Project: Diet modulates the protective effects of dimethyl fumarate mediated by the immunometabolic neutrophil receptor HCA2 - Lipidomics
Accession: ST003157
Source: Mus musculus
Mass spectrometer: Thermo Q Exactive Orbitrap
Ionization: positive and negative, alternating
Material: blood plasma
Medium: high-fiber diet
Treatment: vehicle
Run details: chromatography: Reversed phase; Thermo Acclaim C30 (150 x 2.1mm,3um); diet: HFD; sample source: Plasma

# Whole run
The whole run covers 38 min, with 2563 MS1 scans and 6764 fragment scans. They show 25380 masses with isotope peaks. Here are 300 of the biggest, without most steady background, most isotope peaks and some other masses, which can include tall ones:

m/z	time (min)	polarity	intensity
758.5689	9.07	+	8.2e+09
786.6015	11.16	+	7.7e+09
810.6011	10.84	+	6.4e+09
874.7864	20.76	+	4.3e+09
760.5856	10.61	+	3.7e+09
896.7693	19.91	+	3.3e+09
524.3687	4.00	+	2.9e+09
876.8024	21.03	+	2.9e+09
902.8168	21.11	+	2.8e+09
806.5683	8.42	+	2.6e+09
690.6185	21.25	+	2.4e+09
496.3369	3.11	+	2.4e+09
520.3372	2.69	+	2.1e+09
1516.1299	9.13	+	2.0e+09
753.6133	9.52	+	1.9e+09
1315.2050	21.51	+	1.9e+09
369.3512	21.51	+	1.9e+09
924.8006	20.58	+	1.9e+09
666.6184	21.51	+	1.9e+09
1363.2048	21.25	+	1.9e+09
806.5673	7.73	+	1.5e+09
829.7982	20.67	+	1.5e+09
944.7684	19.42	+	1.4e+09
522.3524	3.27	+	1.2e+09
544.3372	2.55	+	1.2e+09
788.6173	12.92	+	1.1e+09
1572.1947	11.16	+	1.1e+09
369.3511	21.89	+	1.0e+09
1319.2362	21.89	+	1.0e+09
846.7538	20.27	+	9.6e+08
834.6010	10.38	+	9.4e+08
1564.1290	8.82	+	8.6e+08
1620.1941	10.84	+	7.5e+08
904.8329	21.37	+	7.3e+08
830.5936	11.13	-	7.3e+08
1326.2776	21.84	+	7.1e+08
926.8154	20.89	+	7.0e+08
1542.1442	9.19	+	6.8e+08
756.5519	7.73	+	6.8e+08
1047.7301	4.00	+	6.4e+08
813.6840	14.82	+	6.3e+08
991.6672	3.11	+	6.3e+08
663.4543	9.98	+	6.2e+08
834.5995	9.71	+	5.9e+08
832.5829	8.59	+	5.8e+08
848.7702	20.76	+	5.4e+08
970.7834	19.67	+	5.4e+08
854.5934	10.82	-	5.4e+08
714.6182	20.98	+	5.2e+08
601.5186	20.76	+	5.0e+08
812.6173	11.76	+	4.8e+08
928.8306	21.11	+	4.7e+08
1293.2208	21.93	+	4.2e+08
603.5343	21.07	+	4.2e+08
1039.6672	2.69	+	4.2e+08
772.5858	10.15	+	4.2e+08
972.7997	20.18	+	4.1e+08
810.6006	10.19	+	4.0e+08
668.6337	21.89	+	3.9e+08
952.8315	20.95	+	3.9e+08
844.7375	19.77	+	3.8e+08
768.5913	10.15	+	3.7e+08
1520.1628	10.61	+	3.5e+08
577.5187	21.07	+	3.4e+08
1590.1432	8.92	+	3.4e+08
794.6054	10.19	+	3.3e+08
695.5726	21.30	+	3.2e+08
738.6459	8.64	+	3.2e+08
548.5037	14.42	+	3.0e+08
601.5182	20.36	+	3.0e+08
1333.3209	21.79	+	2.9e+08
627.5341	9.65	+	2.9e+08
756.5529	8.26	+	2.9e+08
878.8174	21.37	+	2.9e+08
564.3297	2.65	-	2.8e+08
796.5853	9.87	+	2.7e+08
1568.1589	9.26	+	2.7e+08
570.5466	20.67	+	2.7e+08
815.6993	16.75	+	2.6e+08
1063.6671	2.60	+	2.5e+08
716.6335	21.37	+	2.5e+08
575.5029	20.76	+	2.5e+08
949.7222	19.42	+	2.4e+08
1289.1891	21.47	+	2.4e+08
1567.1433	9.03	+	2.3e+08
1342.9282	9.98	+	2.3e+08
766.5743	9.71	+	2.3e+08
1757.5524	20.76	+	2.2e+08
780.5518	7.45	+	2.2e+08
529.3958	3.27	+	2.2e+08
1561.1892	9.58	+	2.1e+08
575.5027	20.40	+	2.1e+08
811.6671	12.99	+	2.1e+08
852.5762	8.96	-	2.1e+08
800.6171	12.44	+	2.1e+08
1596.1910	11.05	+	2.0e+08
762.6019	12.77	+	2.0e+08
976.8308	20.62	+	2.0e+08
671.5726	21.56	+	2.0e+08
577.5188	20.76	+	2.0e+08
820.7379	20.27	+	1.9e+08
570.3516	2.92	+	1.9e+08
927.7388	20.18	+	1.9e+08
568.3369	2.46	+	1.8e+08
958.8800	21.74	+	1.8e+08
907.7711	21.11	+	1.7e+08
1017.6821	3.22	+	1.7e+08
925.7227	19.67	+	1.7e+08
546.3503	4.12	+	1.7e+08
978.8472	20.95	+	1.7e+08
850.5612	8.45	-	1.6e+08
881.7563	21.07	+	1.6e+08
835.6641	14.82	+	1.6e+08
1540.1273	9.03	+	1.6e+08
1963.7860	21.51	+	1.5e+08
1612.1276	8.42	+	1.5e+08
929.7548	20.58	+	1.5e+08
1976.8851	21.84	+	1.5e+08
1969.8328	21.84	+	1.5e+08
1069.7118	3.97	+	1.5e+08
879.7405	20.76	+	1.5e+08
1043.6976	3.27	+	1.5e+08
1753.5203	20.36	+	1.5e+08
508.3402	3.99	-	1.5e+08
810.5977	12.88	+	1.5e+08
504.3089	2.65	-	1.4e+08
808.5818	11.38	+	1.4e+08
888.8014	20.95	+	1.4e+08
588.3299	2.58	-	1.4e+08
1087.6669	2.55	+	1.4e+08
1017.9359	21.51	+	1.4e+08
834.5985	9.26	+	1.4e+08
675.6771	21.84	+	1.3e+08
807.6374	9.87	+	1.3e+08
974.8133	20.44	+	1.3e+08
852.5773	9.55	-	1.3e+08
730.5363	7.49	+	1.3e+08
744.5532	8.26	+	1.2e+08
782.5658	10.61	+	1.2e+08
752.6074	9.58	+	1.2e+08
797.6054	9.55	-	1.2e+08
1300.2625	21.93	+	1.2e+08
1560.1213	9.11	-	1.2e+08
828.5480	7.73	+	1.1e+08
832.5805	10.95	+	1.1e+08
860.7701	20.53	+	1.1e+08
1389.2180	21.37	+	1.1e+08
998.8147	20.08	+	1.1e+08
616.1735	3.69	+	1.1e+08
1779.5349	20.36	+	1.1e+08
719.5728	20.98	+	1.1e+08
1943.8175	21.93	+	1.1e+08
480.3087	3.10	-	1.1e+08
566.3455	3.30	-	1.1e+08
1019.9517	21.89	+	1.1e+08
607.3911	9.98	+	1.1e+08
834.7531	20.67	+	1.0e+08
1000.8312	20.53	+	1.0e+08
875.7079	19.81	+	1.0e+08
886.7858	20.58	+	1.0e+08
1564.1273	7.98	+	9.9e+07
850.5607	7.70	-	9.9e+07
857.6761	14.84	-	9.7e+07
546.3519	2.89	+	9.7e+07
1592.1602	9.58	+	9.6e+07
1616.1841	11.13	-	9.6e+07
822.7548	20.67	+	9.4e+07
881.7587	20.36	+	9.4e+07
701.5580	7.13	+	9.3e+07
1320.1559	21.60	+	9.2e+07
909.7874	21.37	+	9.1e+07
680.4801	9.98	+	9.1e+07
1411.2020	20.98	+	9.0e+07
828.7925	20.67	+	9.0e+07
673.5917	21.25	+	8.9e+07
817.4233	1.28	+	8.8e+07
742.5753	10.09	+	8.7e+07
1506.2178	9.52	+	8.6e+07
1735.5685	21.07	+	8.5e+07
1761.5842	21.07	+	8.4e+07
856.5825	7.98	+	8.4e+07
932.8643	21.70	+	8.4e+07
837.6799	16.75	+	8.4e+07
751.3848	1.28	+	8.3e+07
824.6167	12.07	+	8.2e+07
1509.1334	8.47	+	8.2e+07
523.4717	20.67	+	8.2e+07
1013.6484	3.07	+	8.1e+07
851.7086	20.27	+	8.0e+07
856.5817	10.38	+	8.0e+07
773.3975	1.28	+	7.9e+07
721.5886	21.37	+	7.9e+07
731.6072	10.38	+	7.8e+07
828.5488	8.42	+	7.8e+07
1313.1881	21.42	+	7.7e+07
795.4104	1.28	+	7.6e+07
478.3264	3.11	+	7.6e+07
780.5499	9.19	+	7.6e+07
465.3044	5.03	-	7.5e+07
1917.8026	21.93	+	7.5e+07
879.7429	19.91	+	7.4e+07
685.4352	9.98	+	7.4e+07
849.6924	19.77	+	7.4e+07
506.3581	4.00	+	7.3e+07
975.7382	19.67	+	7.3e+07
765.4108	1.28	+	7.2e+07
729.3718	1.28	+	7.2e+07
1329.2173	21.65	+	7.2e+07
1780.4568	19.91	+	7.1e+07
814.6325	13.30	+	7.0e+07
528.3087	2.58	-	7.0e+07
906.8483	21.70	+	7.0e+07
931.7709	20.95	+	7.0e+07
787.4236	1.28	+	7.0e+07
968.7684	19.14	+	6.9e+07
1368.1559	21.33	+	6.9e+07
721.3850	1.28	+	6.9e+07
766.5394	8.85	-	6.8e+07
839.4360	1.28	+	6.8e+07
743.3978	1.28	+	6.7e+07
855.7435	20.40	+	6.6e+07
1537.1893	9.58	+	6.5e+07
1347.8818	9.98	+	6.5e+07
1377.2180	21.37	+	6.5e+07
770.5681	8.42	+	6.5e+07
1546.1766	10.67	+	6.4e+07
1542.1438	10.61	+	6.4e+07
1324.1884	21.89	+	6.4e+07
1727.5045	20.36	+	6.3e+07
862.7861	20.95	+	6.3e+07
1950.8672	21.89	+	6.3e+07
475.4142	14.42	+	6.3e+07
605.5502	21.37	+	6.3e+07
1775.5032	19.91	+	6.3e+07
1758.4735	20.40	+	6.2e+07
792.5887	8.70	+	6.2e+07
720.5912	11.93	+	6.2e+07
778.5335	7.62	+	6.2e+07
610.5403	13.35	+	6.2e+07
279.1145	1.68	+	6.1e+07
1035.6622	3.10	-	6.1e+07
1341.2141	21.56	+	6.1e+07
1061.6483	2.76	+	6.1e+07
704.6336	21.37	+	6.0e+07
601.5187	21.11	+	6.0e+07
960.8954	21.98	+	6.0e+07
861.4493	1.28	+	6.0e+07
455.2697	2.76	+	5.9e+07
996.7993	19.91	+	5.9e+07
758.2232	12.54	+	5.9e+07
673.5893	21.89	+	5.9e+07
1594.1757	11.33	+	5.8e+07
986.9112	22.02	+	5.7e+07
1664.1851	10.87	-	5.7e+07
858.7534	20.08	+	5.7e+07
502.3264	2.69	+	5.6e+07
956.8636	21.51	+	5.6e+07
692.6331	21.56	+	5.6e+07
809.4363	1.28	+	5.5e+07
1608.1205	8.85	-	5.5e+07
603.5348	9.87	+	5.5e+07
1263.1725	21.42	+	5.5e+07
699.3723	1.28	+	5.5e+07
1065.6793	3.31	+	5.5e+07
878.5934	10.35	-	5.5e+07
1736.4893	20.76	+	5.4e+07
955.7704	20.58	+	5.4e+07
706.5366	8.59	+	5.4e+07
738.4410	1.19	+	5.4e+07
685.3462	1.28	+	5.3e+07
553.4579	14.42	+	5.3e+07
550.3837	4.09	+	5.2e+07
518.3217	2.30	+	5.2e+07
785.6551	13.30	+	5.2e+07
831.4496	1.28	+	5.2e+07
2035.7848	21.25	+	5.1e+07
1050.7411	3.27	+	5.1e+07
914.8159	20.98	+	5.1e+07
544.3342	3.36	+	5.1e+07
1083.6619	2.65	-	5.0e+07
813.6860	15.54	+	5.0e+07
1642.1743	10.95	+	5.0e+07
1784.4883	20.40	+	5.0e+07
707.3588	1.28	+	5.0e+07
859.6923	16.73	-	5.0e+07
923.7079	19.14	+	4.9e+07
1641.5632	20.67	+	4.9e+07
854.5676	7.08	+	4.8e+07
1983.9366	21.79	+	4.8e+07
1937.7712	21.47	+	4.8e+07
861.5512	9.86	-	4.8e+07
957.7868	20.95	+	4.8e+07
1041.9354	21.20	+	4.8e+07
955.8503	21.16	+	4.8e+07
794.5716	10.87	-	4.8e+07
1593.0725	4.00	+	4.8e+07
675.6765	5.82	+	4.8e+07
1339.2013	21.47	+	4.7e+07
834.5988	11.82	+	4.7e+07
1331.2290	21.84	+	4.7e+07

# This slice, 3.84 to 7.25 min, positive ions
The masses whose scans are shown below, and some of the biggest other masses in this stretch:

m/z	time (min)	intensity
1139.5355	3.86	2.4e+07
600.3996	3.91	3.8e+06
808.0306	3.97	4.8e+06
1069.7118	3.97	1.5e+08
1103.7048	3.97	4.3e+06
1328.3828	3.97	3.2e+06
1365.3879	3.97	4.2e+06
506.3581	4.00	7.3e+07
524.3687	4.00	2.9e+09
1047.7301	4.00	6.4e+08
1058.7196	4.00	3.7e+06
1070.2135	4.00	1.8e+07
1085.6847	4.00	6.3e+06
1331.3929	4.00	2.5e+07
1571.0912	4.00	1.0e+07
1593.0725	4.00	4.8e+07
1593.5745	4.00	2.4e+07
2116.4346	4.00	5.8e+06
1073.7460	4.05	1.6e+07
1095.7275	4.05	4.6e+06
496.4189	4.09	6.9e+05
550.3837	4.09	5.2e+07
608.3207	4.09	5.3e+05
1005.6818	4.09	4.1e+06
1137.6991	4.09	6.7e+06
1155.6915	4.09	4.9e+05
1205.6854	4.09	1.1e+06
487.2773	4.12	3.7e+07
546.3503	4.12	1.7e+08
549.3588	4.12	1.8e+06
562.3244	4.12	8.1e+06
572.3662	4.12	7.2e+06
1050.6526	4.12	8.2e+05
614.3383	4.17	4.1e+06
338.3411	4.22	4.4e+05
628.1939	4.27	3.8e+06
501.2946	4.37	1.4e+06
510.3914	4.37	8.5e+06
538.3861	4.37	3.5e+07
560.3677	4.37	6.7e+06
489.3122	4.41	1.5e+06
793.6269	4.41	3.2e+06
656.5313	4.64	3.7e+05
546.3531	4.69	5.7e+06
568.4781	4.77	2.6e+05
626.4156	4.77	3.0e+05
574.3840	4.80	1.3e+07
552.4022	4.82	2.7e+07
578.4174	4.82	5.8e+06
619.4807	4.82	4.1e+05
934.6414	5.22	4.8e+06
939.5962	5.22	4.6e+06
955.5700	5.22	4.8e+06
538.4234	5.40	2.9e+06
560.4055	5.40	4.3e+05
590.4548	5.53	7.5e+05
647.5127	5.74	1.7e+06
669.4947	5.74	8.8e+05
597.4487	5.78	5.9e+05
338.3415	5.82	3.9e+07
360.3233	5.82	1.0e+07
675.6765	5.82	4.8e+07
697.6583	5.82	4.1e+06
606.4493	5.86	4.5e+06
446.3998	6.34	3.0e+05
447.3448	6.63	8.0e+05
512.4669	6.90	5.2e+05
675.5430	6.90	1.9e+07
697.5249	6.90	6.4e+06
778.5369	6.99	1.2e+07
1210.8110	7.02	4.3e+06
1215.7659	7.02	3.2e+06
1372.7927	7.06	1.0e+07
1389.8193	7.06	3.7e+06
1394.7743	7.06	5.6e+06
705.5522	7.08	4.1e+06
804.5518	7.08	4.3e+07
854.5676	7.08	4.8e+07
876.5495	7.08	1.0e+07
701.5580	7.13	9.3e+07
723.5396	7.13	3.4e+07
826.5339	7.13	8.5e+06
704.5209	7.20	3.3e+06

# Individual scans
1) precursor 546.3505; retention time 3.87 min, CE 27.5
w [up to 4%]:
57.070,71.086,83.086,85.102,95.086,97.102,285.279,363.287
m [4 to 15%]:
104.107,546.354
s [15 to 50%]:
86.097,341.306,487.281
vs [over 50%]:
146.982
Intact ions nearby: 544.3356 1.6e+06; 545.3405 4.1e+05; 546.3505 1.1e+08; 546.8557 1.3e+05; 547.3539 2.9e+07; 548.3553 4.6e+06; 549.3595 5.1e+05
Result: The ion is C26H54NNaO7P+. Class: Glycerophospholipids.
Peaks: m/z 86.097 C5H12N+; m/z 104.107 C5H14NO+; m/z 146.982 C2H5NaO4P+; m/z 341.306 C21H41O3+; m/z 487.281 C23H45NaO7P+ loss of C3H9N; m/z 546.354 C26H54NNaO7P+ (precursor)

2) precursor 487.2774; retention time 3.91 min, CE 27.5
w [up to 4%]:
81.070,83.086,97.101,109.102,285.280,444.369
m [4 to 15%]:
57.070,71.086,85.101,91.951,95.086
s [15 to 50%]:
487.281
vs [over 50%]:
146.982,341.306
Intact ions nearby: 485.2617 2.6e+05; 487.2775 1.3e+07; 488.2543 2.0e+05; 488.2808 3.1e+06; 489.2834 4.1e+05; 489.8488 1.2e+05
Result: C23H45NaO7P+; most likely C23H45O7P as [M+Na]+. No structure assigned. Class: Glycerophospholipids.
Peaks: m/z 57.070 C4H9+; m/z 71.086 C5H11+; m/z 85.101 C6H13+; m/z 95.086 C7H11+; m/z 146.982 C2H5NaO4P+; m/z 341.306 C21H41O3+; m/z 487.281 C23H45NaO7P+ (precursor)
Structure candidates for C23H45O7P [M+Na]+, most likely first: CCCCCCCCCCCCCCCCCC(=O)OCC(O)COP1(=O)OCCO1 (in silico) 19%; something else 81%

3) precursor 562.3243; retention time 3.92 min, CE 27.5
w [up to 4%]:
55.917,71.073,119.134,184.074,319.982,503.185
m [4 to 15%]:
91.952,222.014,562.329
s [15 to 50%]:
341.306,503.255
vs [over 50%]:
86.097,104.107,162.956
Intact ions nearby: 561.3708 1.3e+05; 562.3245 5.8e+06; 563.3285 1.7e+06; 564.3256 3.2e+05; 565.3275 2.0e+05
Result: Likely the lipid LPC 18:0 (C26H54NO7P, [M+K]+).
Peaks: m/z 86.097 C5H12N+; m/z 104.107 C5H14NO+; m/z 162.956 C2H5KO4P+; m/z 341.306 C21H41O3+; m/z 503.255 C23H45KO7P+ loss of C3H9N; m/z 562.329 C26H54KNO7P+ (precursor)

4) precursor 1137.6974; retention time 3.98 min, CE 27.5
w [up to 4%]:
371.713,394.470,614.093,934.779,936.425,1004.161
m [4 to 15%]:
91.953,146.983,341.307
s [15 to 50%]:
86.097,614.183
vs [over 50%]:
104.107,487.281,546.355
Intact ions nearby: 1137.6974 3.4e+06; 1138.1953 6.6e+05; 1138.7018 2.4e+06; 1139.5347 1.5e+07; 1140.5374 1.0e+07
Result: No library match. No confident formula. Small ions: 104.107 C5H14NO+, 86.097 C5H12N+. Commonly read as 104.107 (choline), 86.097 (leucine or isoleucine immonium), though other structures fit.

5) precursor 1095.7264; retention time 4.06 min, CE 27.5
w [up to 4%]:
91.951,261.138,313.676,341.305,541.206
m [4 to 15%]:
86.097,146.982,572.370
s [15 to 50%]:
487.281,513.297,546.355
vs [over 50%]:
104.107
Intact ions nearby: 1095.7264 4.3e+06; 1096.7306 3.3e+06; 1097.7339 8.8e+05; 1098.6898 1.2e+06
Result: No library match. No confident formula. Small ions: 104.107 C5H14NO+, 86.097 C5H12N+. Commonly read as 104.107 (choline), though other structures fit.

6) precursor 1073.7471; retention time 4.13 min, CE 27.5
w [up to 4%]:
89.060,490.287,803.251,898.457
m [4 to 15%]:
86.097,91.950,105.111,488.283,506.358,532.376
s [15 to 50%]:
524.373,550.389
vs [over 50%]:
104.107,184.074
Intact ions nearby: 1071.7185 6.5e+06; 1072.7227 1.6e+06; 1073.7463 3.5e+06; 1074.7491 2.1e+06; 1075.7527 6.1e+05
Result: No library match. No confident formula. Small ions: 104.107 C5H14NO+, 86.097 C5H12N+. Commonly read as 104.107 (choline), though other structures fit.

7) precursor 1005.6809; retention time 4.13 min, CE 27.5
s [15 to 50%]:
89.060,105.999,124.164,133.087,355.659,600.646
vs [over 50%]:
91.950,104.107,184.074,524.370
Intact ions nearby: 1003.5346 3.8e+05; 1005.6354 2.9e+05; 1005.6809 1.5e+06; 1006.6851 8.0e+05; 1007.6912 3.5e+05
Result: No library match. No confident formula. Small ions: 104.107 C5H14NO+, 89.060 C4H9O2+. Commonly read as 104.107 (choline), 89.060 (polyethylene glycol unit), though other structures fit.

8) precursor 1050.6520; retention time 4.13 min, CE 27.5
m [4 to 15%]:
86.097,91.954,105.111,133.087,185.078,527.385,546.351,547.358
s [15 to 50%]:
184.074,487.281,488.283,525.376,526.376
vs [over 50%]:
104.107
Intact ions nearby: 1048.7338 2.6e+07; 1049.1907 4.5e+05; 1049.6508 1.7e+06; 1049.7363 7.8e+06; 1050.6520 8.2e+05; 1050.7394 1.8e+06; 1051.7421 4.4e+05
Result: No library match. No confident formula. Small ions: 104.107 C5H14NO+, 86.097 C5H12N+. Commonly read as 104.107 (choline), though other structures fit. The spectrum may be mixed.

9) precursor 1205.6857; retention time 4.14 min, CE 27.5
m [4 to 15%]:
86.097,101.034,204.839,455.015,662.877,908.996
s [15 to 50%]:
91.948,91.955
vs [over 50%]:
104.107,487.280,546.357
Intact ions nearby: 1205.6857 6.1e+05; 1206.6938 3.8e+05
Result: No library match. No confident formula. Small ions: 104.107 C5H14NO+, 101.034 C3H5N2O2+, 86.097 C5H12N+. Commonly read as 104.107 (choline), though other structures fit.

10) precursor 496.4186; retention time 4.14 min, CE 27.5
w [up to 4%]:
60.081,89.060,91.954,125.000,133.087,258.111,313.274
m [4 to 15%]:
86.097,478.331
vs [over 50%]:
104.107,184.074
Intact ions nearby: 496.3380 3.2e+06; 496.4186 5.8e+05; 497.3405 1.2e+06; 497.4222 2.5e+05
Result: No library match. No confident formula. Small ions: 104.107 C5H14NO+, 86.097 C5H12N+. Commonly read as 104.107 (choline), though other structures fit. The spectrum may be mixed.

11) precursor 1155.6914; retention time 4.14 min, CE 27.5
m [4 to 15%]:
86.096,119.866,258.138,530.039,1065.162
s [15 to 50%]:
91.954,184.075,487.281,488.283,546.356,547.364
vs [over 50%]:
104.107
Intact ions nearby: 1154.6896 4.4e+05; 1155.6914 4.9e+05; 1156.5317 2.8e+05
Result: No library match. No confident formula. Small ions: 104.107 C5H14NO+, 86.096 C5H12N+. Commonly read as 104.107 (choline), though other structures fit.

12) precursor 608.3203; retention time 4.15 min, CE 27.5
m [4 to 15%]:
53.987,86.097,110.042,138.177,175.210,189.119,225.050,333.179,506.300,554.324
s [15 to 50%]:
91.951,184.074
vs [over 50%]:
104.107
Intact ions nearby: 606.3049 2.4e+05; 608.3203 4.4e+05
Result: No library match. No confident formula. Small ions: 104.107 C5H14NO+, 86.097 C5H12N+. Commonly read as 104.107 (choline), though other structures fit.

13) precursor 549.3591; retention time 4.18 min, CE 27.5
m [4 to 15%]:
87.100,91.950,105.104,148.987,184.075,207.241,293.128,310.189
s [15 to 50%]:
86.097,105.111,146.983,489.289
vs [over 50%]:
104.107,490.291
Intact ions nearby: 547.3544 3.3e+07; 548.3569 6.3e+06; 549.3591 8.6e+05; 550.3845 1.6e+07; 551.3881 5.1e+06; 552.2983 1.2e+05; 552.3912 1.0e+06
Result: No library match. No confident formula. Small ions: 104.107 C5H14NO+, 86.097 C5H12N+. Commonly read as 104.107 (choline), though other structures fit.

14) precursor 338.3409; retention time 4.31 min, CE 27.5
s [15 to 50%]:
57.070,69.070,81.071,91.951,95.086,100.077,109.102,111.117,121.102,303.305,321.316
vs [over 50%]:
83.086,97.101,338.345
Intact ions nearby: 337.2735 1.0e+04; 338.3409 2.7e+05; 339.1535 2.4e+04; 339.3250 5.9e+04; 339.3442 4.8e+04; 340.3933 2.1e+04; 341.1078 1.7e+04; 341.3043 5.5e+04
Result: C22H44NO+; most likely C22H43NO as [M+H]+. No structure assigned. Class: Fatty Acyls.
Peaks: m/z 57.070 C4H9+; m/z 69.070 C5H9+; m/z 81.071 C6H9+; m/z 83.086 C6H11+; m/z 95.086 C7H11+; m/z 97.101 C7H13+; m/z 100.077 C5H10NO+; m/z 109.102 C8H13+; m/z 111.117 C8H15+; m/z 121.102 C9H13+; m/z 303.305 C22H39+ loss of H2O + NH3; m/z 321.316 C22H41O+ loss of NH3; m/z 338.345 C22H44NO+ (precursor)

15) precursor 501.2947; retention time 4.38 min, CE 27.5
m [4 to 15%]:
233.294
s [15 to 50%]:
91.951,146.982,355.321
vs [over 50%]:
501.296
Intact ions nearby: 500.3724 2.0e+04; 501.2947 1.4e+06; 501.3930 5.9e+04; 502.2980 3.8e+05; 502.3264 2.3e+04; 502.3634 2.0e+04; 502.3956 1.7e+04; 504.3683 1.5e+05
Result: The ion is C24H47NaO7P+. Another ion of the same compound would help confirm this.
Peaks: m/z 146.982 C2H5NaO4P+; m/z 355.321 C22H43O3+; m/z 501.296 C24H47NaO7P+ (precursor)

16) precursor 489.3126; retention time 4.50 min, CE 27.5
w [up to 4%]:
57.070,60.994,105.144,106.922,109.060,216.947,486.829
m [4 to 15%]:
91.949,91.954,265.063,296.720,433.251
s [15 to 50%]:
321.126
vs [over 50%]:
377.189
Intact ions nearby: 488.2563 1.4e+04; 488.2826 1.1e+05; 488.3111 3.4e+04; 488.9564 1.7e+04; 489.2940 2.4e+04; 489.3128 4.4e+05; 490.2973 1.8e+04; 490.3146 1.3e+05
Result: C29H46O4P+; most likely C29H45O4P as [M+H]+. No structure assigned. Class: Organic phosphoric acids and derivatives.
Peaks: m/z 265.063 C13H14O4P+; m/z 321.126 C17H22O4P+; m/z 377.189 C21H30O4P+; m/z 433.251 C25H38O4P+ loss of C4H8

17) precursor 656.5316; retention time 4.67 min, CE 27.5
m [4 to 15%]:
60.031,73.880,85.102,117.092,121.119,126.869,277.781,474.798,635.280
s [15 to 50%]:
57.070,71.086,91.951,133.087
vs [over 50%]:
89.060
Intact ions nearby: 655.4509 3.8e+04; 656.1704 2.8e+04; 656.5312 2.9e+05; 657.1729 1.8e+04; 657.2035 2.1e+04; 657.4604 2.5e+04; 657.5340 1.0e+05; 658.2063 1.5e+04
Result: C34H74NO10+; most likely C34H70O10 as [M+NH4]+. No structure assigned. Class: Organooxygen compounds.
Peaks: m/z 57.070 C4H9+; m/z 71.086 C5H11+; m/z 85.102 C6H13+; m/z 117.092 C6H13O2+
Structure candidates for C34H70O10 [M+NH4]+, most likely first: CCCCCCCCCCCCCCCCOCCOCCOCCOCCOCCOCCOCCOCCOCCO 51%; something else 49%

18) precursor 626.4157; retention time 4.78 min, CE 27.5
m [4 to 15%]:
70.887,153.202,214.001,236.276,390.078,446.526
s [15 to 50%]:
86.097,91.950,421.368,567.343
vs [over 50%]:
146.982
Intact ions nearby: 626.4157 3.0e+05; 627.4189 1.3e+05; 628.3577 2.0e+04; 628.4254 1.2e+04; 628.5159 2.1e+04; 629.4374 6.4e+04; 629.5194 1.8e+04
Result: C32H62NNaO7P+; most likely C32H62NO7P as [M+Na]+. No structure assigned. Class: Glycerophospholipids.
Peaks: m/z 86.097 C5H12N+; m/z 146.982 C2H5NaO4P+; m/z 567.343 C29H53NaO7P+ loss of C3H9N

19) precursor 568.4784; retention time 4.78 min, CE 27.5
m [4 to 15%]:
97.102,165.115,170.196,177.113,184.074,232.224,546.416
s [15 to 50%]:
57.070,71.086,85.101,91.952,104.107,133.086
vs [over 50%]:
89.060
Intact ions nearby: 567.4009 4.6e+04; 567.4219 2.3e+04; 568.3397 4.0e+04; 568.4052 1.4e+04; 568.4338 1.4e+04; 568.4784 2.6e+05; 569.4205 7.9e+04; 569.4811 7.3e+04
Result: The ion is C30H66NO8+. Class: Organooxygen compounds.
Peaks: m/z 57.070 C4H9+; m/z 71.086 C5H11+; m/z 85.101 C6H13+; m/z 97.102 C7H13+

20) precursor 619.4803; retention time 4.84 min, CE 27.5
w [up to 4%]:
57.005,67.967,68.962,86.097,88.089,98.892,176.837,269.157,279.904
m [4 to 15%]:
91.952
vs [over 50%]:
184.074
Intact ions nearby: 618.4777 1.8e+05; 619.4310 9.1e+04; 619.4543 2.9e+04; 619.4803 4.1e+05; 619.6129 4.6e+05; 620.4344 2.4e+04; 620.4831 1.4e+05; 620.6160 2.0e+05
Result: Likely the lipid SM 28:1;O2 (C33H67N2O6P, [M+H]+). The spectrum may be mixed.
Peaks: m/z 184.074 C5H15NO4P+

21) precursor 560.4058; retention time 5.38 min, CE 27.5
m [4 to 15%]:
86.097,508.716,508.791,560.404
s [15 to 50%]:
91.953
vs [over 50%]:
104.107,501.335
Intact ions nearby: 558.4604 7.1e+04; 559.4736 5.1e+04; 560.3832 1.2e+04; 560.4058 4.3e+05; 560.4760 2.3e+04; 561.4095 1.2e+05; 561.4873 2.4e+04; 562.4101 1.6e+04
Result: Likely the lipid LPC O-20:0 (C28H60NO6P, [M+Na]+).
Peaks: m/z 86.097 C5H12N+; m/z 104.107 C5H14NO+; m/z 501.335 C25H51NaO6P+ loss of C3H9N; m/z 560.404 C28H60NNaO6P+ (precursor)

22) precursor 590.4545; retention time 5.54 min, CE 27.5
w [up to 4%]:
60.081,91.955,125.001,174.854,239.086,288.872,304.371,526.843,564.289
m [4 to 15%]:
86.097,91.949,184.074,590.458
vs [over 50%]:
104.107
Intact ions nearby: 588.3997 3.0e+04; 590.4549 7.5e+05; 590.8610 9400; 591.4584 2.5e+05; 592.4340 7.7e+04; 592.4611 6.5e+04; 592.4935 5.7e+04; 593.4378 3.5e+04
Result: The ion is C32H65NO6P+. Class: Glycerophospholipids.
Peaks: m/z 86.097 C5H12N+; m/z 104.107 C5H14NO+; m/z 184.074 C5H15NO4P+; m/z 590.458 C32H65NO6P+ (precursor)

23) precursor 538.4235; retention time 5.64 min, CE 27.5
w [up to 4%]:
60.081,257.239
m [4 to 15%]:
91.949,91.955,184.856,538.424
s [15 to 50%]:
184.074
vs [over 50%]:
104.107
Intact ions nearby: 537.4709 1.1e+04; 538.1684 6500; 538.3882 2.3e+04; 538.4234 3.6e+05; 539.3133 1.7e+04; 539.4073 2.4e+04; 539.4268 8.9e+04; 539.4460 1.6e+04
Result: This mass peaks at the same time as that of scan 21, and together they fit one molecule, C28H60NO6P, as [M+Na]+ there and [M+H]+ here. So this ion is probably C28H61NO6P+.
Peaks: m/z 104.107 C5H14NO+; m/z 184.074 C5H15NO4P+; m/z 538.424 C28H61NO6P+ (precursor)

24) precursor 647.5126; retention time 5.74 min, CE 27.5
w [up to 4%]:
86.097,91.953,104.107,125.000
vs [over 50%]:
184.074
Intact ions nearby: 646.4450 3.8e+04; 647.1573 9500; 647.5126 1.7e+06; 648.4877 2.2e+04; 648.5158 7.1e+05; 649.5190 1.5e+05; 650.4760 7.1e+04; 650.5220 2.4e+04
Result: Lipid: SM 30:1;O2 (C35H71N2O6P, [M+H]+).
Peaks: m/z 184.074 C5H15NO4P+

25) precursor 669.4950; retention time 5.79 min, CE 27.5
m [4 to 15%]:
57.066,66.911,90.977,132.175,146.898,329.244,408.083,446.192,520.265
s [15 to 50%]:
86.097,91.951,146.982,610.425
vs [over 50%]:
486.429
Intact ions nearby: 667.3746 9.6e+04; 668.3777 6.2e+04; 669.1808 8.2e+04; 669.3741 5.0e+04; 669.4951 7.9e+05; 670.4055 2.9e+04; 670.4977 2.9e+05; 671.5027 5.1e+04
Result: Appears at about the same time as scan 24, and the two masses fit one molecule, C35H71N2O6P, as [M+H]+ there and [M+Na]+ here. That would make the ion C35H71N2NaO6P+.
Peaks: m/z 86.097 C5H12N+; m/z 146.982 C2H5NaO4P+; m/z 610.425 C32H62NNaO6P+ loss of C3H9N

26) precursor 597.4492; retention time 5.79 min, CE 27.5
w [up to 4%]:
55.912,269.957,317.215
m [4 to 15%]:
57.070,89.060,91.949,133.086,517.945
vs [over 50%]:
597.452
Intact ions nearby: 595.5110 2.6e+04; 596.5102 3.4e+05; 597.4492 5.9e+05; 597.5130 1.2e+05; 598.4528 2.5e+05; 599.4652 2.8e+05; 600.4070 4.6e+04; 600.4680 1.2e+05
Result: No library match. No confident formula. Small ions: 89.060 C4H9O2+, 57.070 C4H9+. Commonly read as 89.060 (polyethylene glycol unit), though other structures fit.

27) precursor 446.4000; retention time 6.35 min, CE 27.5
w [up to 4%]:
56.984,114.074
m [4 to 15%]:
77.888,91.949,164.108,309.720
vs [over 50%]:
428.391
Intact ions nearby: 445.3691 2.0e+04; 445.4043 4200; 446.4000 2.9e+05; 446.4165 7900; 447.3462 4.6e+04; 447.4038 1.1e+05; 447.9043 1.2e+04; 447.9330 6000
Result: The ion is C29H52NO2+.
Peaks: m/z 164.108 C10H14NO+; m/z 428.391 C29H50NO+ loss of H2O

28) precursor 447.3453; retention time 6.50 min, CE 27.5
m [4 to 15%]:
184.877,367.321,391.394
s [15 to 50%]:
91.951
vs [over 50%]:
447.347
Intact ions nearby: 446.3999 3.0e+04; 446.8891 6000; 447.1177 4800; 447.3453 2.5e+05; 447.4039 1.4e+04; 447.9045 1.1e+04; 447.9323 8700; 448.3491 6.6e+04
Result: Best ion formula, uncertain: C26H48NaO4+.

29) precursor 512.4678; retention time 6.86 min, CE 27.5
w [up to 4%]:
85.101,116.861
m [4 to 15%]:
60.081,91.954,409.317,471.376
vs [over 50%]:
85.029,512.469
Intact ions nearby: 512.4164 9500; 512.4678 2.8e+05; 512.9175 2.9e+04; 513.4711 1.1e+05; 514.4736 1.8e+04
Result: The ion is C31H62NO4+. Class: Fatty Acyls.
Peaks: m/z 60.081 C3H10N+; m/z 85.029 C4H5O2+; m/z 512.469 C31H62NO4+ (precursor)

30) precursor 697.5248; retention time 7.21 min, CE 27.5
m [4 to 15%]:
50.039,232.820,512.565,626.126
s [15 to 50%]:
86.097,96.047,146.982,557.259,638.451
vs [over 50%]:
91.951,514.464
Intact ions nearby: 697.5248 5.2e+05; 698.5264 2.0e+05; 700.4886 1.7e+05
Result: Lipid SM 32:1;O2 (C37H75N2O6P, [M+Na]+); chains and positions are not fixed. This scan alone may not settle the call.
Peaks: m/z 86.097 C5H12N+; m/z 146.982 C2H5NaO4P+; m/z 638.451 C34H66NNaO6P+ loss of C3H9N

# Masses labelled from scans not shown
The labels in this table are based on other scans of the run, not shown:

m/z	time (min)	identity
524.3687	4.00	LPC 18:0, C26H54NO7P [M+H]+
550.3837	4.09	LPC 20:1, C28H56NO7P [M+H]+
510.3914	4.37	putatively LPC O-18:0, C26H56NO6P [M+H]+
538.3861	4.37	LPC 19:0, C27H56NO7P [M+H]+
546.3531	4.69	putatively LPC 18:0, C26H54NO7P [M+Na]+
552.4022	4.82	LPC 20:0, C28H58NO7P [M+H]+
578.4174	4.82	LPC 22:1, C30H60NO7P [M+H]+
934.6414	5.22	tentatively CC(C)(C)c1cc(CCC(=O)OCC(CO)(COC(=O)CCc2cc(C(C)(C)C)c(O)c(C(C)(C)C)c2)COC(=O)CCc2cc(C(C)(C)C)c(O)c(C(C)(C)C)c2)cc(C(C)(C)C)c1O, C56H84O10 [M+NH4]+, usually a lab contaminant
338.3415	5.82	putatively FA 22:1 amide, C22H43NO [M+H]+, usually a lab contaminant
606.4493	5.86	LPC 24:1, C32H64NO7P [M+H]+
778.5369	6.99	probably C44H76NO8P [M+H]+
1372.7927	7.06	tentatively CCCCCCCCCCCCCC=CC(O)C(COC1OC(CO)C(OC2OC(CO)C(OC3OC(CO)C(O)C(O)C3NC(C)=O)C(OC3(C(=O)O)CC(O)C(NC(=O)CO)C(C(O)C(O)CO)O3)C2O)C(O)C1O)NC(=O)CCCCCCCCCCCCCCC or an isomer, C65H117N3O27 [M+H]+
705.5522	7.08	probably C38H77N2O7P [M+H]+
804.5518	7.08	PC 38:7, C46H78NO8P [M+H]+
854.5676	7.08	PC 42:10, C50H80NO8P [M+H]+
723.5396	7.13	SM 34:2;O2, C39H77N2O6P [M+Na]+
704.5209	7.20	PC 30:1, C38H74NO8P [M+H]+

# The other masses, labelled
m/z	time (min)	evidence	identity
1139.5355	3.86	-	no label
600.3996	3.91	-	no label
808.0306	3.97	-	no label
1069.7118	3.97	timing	probably [2M+Na]+ of the molecule that gives 524.3687 (LPC 18:0)
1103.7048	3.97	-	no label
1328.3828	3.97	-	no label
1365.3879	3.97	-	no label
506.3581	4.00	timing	probably [M+H-H2O]+ of the molecule that gives 524.3687 (LPC 18:0)
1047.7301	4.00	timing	probably [2M+H]+ of the molecule that gives 524.3687 (LPC 18:0)
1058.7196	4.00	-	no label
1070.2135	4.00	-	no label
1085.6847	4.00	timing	probably [2M+K]+ of the molecule that gives 524.3687 (LPC 18:0)
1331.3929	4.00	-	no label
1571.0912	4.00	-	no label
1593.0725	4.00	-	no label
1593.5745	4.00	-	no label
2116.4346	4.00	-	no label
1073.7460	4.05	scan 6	no label
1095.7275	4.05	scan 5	no label
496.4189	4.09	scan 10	no label
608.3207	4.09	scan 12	no label
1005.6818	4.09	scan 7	no label
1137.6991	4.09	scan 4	no label
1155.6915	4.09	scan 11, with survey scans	probably an isotope peak of 1154.6888
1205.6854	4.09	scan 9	no label
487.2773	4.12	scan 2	probably C23H45O7P [M+Na]+
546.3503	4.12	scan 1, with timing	probably [M+Na]+ of the molecule that gives 562.3244 (likely LPC 18:0)
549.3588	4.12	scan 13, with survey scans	probably an isotope peak of 546.3503
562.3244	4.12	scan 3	likely LPC 18:0, C26H54NO7P [M+K]+
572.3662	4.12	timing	probably [M+Na]+ of the molecule that gives 550.3837 (LPC 20:1)
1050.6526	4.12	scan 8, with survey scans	probably an isotope peak of 1049.6487
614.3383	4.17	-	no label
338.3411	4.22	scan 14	probably C22H43NO [M+H]+
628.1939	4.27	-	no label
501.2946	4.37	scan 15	probably C24H47NaO7P+
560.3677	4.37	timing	probably [M+Na]+ of the molecule that gives 538.3861 (LPC 19:0)
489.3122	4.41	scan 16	probably C29H45O4P [M+H]+
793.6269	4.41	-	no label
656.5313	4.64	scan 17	probably C34H70O10 [M+NH4]+
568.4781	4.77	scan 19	C30H66NO8+
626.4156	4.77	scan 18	probably C32H62NO7P [M+Na]+
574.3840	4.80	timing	probably [M+Na]+ of the molecule that gives 552.4022 (LPC 20:0)
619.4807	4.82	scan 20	likely SM 28:1;O2, C33H67N2O6P [M+H]+ (the spectrum may be mixed)
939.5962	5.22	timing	probably [M+Na]+ of the molecule that gives 934.6414 (C56H84O10), usually a lab contaminant
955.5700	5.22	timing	probably [M+K]+ of the molecule that gives 934.6414 (C56H84O10), usually a lab contaminant
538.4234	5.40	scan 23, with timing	probably [M+H]+ of the molecule that gives 560.4055 (likely LPC O-20:0)
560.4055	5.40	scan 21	likely LPC O-20:0, C28H60NO6P [M+Na]+
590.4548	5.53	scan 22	C32H65NO6P+
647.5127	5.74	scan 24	SM 30:1;O2, C35H71N2O6P [M+H]+
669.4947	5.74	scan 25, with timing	probably [M+Na]+ of the molecule that gives 647.5127 (SM 30:1;O2)
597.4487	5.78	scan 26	no label
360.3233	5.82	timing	probably [M+Na]+ of the molecule that gives 338.3415 (putatively FA 22:1 amide), usually a lab contaminant
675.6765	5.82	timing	probably [2M+H]+ of the molecule that gives 338.3415 (putatively FA 22:1 amide), usually a lab contaminant
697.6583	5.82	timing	probably [2M+Na]+ of the molecule that gives 338.3415 (putatively FA 22:1 amide), usually a lab contaminant
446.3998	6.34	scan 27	C29H52NO2+
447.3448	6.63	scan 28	tentatively C26H48NaO4+
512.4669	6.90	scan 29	C31H62NO4+
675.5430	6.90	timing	probably [M+H]+ of the molecule that gives 697.5249 (likely SM 32:1;O2)
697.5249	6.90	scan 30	likely SM 32:1;O2, C37H75N2O6P [M+Na]+
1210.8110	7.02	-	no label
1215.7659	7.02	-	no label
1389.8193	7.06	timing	probably [M+NH4]+ of the molecule that gives 1372.7927 (C65H117N3O27)
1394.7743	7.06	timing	probably [M+Na]+ of the molecule that gives 1372.7927 (C65H117N3O27)
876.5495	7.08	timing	probably [M+Na]+ of the molecule that gives 854.5676 (PC 42:10)
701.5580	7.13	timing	probably [M+H]+ of the molecule that gives 723.5396 (SM 34:2;O2)
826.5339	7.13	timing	probably [M+Na]+ of the molecule that gives 804.5518 (PC 38:7)

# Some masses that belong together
- At 4.00 min, 5 masses probably come from one molecule, LPC 18:0 (C26H54NO7P): 524.3687 [M+H]+, 506.3581 [M+H-H2O]+, 1047.7301 [2M+H]+, 1069.7118 [2M+Na]+ and 1085.6847 [2M+K]+.
- At 4.09 min, 2 masses probably come from one molecule, LPC 20:1 (C28H56NO7P): 550.3837 [M+H]+ and 572.3662 [M+Na]+.
- At 4.12 min, 2 masses probably come from one molecule, likely LPC 18:0 (C26H54NO7P): 562.3244 [M+K]+ and 546.3503 [M+Na]+.
- At 4.37 min, 2 masses probably come from one molecule, LPC 19:0 (C27H56NO7P): 538.3861 [M+H]+ and 560.3677 [M+Na]+.
- At 4.82 min, 2 masses probably come from one molecule, LPC 20:0 (C28H58NO7P): 552.4022 [M+H]+ and 574.3840 [M+Na]+.
- At 5.22 min, 3 masses probably come from one molecule, tentatively CC(C)(C)c1cc(CCC(=O)OCC(CO)(COC(=O)CCc2cc(C(C)(C)C)c(O)c(C(C)(C)C)c2)COC(=O)CCc2cc(C(C)(C)C)c(O)c(C(C)(C)C)c2)cc(C(C)(C)C)c1O (C56H84O10), usually a lab contaminant: 934.6414 [M+NH4]+, 939.5962 [M+Na]+ and 955.5700 [M+K]+.
- At 5.40 min, 2 masses probably come from one molecule, likely LPC O-20:0 (C28H60NO6P): 560.4055 [M+Na]+ and 538.4234 [M+H]+.
- At 5.74 min, 2 masses probably come from one molecule, SM 30:1;O2 (C35H71N2O6P): 647.5127 [M+H]+ and 669.4947 [M+Na]+.
- At 5.82 min, 4 masses probably come from one molecule, putatively FA 22:1 amide (C22H43NO), usually a lab contaminant: 338.3415 [M+H]+, 360.3233 [M+Na]+, 675.6765 [2M+H]+ and 697.6583 [2M+Na]+.
- At 6.90 min, 2 masses probably come from one molecule, likely SM 32:1;O2 (C37H75N2O6P): 697.5249 [M+Na]+ and 675.5430 [M+H]+.
- At 7.06 min, 3 masses probably come from one molecule, tentatively CCCCCCCCCCCCCC=CC(O)C(COC1OC(CO)C(OC2OC(CO)C(OC3OC(CO)C(O)C(O)C3NC(C)=O)C(OC3(C(=O)O)CC(O)C(NC(=O)CO)C(C(O)C(O)CO)O3)C2O)C(O)C1O)NC(=O)CCCCCCCCCCCCCCC or an isomer (C65H117N3O27): 1372.7927 [M+H]+, 1394.7743 [M+Na]+ and 1389.8193 [M+NH4]+.
- At 7.08 min, 2 masses probably come from one molecule, PC 42:10 (C50H80NO8P): 854.5676 [M+H]+ and 876.5495 [M+Na]+.
- At 7.08 min, 2 masses probably come from one molecule, PC 38:7 (C46H78NO8P): 804.5518 [M+H]+ and 826.5339 [M+Na]+.
- At 7.13 min, 2 masses probably come from one molecule, SM 34:2;O2 (C39H77N2O6P): 723.5396 [M+Na]+ and 701.5580 [M+H]+.